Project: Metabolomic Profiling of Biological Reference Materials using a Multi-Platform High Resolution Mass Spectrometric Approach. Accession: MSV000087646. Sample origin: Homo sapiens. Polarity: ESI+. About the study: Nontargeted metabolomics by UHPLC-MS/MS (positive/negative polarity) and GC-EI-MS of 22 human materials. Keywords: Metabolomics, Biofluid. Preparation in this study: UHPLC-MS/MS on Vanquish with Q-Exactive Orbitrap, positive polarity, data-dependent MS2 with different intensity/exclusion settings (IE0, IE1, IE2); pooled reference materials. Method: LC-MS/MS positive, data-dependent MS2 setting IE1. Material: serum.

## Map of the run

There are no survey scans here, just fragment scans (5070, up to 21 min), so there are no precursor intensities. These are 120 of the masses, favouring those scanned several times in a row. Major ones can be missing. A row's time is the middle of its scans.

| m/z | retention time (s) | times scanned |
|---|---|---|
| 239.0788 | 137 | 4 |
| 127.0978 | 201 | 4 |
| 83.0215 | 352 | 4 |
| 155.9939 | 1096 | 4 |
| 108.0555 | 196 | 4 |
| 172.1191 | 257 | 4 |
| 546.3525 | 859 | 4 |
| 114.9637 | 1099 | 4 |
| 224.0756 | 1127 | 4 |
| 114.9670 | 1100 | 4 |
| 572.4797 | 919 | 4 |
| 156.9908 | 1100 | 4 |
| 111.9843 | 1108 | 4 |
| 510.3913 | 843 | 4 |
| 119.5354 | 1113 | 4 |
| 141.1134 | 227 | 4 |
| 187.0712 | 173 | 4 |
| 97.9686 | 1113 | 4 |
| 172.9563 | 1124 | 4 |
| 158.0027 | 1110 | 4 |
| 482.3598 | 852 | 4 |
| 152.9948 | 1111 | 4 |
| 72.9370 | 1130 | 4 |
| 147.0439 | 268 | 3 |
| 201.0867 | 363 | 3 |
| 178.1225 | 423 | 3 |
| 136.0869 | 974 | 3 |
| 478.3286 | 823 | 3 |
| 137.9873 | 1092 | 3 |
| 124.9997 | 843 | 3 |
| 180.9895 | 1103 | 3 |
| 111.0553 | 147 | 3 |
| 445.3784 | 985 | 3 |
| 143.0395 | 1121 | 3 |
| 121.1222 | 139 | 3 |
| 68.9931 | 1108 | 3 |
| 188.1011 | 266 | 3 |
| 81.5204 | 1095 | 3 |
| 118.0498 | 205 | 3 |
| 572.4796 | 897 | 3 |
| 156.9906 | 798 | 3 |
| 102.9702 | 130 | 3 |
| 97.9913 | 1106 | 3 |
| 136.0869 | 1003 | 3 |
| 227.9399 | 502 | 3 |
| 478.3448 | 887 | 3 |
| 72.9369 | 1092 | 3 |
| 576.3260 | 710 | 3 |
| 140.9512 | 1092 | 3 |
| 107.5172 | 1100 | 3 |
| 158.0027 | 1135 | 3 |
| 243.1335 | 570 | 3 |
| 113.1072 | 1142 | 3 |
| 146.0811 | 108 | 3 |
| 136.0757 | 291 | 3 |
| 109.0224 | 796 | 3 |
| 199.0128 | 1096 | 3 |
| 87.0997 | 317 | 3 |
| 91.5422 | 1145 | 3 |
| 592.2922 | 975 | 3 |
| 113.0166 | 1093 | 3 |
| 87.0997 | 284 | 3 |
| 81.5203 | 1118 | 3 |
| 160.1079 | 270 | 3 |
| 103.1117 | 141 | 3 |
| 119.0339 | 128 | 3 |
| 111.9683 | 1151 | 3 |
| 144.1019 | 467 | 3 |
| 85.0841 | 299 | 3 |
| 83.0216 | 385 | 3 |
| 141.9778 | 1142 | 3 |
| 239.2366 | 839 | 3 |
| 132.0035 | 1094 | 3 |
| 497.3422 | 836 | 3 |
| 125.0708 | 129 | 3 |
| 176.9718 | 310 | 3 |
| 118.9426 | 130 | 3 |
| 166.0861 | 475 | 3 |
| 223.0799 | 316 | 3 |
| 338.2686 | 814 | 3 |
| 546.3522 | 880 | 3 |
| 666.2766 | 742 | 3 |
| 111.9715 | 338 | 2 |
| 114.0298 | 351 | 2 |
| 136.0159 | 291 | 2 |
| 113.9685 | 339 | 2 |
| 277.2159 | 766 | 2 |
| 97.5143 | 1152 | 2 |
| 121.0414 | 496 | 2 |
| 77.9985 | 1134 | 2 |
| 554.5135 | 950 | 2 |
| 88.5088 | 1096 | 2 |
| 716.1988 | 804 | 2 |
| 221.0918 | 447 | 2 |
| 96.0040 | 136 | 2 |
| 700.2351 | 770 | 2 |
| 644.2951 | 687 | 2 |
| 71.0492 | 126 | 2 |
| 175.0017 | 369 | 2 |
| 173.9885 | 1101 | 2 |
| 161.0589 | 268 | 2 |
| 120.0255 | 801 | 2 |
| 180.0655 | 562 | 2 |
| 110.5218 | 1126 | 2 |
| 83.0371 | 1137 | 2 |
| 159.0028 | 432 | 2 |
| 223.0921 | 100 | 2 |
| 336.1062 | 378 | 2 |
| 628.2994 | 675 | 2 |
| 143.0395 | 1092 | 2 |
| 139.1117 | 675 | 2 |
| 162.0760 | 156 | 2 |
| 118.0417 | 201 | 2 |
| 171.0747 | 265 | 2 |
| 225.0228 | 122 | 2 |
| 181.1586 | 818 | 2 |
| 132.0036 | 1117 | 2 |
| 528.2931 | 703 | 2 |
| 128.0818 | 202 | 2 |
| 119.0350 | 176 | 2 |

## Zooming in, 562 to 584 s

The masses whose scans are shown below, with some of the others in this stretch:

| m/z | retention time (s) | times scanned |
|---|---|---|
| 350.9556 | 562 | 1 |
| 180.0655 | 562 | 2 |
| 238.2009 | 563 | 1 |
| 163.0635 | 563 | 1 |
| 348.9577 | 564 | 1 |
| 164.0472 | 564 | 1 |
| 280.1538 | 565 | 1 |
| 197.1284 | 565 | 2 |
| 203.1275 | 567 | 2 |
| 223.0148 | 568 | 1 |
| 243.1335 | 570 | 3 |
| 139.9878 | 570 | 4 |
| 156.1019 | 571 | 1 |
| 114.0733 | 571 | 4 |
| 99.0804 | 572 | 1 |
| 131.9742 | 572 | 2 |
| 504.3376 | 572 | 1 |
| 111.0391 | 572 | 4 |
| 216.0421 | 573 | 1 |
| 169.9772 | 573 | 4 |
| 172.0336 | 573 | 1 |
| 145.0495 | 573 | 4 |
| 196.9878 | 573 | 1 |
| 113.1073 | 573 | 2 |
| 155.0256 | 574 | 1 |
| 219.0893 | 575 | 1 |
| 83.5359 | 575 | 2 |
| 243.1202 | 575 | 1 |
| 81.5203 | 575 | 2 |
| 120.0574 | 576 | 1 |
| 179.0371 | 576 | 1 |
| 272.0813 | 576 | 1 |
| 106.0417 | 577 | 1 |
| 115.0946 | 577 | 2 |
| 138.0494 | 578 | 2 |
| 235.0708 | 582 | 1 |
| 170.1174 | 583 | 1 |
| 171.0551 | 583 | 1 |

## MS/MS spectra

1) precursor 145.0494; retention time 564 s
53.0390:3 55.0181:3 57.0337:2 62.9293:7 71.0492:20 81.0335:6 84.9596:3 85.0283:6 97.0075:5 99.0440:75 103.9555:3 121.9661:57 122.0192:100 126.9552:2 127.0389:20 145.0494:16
Precursor loses H2O to 127.0389, CH2O2 to 99.0440, C2H2O3 to 71.0492. Composition C6H9O4+; not identified further. Much of the strong signal is not assigned to this ion.

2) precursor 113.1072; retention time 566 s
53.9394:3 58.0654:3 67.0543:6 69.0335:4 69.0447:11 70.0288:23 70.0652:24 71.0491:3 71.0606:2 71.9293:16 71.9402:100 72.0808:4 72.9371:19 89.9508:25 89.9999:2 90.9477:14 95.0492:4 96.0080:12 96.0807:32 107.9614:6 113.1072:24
Precursor loses NH3 to 96.0807. Tentative composition C6H13N2+.

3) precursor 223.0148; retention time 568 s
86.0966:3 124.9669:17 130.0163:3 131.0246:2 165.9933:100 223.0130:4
Candidate ion formulas, none certain: C6H9Cl2N4O+, score 0.08. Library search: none.

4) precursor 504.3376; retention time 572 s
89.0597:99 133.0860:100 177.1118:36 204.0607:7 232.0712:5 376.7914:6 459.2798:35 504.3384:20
Precursor loses C2H7N to 459.2798. [M+NH4]+ of C22H46O11; best candidate, uncertain: CCOCCOCCOCCOCCOCCOCCOCCOCCOCCOCCO. Confidence 0.63. Class: Organooxygen compounds.
Chance of each structure for C22H46O11 [M+NH4]+:
  CCOCCOCCOCCOCCOCCOCCOCCOCCOCCOCCO (63%)
  OCCOCCOCCOCCOCCCCOCCOCCOCCOCCOCCO (3%)
  none of these (34%)

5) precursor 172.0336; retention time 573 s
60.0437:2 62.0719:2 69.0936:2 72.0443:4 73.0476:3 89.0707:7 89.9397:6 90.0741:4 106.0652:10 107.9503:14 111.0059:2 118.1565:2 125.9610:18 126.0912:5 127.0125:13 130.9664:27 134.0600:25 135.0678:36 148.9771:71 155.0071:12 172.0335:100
Precursor loses NH3 to 155.0071, CH3NO to 127.0125. Tentative composition C8H9ClNO+. What was isolated is the M+2 isotope of that ion.

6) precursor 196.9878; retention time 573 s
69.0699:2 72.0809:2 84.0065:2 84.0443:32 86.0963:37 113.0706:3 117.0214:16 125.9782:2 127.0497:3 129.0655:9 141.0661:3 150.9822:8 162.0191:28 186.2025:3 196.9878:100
Precursor loses CH2O2 to 150.9822, HPO3 to 117.0214. Formula: undetermined. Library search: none.

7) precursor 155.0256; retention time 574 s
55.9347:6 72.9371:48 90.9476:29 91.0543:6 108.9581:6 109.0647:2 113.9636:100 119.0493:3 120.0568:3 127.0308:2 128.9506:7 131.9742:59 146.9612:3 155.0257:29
Reads as inorganic or metal-containing ion. Confidence 0.80.

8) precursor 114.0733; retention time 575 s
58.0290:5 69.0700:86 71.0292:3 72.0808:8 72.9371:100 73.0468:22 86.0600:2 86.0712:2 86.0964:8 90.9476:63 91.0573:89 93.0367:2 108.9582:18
Formula: undetermined. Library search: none.

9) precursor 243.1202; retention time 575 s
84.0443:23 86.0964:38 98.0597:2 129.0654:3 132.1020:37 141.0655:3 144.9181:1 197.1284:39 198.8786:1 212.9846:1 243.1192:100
By mass alone: 132.1020 C6H14NO2+, 86.0964 C5H12N+, 84.0443 C4H6NO+. Commonly read as 86.0964 (leucine or isoleucine immonium), 84.0443 (glutamate or glutamine fragment), though other structures fit. Formula: undetermined. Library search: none.

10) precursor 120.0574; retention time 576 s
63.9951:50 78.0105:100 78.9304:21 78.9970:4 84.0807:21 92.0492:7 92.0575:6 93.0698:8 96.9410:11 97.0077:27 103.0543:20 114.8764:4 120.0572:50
Precursor loses HCl to 84.0807, C3H6 to 78.0105, C4H8 to 63.9951. Ion C5H11ClN+, likely [M+H]+ of C5H10ClN; structure open. Confidence 0.85.
Chance of each structure for C5H10ClN [M+H]+:
  3-methylbutanimidoyl chloride, CC(C)CC(=N)Cl (25%)
  2-methylbutanimidoyl chloride, CCC(C)C(=N)Cl (17%)
  1-chloropent-1-en-1-amine, CCCC=C(N)Cl (11%)
  2,2-dimethylpropanimidoyl chloride, CC(C)(C)C(=N)Cl (4%)
  none of these (43%)

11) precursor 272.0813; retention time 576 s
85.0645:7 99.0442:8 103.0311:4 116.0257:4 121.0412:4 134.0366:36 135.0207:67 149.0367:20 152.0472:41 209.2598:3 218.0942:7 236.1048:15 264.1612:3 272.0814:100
Precursor loses HCl to 236.1048. By mass alone: 99.0442 C5H7O2+, 85.0645 C5H9O+. Formula: undetermined. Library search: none.

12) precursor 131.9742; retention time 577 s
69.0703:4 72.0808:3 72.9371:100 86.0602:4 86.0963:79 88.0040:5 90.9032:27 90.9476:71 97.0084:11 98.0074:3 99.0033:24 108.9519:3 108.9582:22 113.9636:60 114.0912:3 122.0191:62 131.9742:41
Reads as iron adduct ion (FeC2H6NO2+). Confidence 0.97.

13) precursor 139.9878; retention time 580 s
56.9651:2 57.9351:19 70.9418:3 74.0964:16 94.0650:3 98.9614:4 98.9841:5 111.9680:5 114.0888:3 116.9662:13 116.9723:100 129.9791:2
Reads as inorganic or metal-containing ion. Confidence 0.80.

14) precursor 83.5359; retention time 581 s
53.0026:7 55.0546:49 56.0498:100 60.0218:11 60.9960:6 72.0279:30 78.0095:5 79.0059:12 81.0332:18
Formula: undetermined. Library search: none.

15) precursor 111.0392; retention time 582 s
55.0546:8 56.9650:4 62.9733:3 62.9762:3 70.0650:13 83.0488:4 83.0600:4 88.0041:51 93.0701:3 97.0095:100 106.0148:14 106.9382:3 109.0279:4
Formula: undetermined. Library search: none.

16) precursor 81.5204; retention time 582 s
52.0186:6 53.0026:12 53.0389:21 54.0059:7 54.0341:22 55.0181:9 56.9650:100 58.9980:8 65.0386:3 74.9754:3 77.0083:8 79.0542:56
Formula: undetermined. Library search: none.

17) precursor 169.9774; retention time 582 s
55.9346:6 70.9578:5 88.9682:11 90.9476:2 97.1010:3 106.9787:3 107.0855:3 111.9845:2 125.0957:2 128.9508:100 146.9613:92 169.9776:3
Reads as inorganic or metal-containing ion. Confidence 0.80.

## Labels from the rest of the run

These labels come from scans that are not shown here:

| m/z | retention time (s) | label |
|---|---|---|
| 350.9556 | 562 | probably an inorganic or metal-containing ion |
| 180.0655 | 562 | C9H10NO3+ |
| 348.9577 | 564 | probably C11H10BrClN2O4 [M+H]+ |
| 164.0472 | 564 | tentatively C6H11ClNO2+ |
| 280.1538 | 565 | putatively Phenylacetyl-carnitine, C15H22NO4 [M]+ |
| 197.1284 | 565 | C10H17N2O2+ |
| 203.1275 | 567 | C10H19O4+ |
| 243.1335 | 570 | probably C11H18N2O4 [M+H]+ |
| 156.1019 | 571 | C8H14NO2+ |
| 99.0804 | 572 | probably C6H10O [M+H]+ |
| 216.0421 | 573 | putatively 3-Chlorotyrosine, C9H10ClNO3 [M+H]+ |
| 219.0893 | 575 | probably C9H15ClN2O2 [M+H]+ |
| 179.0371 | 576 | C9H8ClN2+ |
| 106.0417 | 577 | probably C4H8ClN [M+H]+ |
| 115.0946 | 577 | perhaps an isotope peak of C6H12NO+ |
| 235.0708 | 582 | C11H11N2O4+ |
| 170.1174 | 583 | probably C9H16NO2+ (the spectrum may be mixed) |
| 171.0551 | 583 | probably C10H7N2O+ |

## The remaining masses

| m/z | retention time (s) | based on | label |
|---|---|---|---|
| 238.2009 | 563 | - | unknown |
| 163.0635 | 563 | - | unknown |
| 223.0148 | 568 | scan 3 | unknown |
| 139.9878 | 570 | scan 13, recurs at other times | probably an inorganic or metal-containing ion (perhaps background, or a peak's tail) |
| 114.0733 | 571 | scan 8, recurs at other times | unknown (perhaps background, or a peak's tail) |
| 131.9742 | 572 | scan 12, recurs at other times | probably an iron adduct ion (perhaps background, or a peak's tail) |
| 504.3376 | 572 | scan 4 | tentatively CCOCCOCCOCCOCCOCCOCCOCCOCCOCCOCCO, C22H46O11 [M+NH4]+, usually a lab contaminant |
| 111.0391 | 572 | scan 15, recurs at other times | unknown (perhaps background, or a peak's tail) |
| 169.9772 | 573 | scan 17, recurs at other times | probably an inorganic or metal-containing ion (perhaps background, or a peak's tail) |
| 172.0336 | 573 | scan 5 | perhaps an isotope peak of C8H9ClNO+ |
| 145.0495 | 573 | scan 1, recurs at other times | probably C6H9O4+ (the spectrum may be mixed) (perhaps background, or a peak's tail) |
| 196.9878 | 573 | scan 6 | unknown |
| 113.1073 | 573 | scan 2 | tentatively C6H13N2+ |
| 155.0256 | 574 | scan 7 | probably an inorganic or metal-containing ion |
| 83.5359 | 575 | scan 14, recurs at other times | unknown (perhaps background, or a peak's tail) |
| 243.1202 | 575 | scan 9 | unknown |
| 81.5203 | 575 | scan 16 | unknown |
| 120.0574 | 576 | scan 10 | probably C5H10ClN [M+H]+ |
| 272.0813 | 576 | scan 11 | unknown |
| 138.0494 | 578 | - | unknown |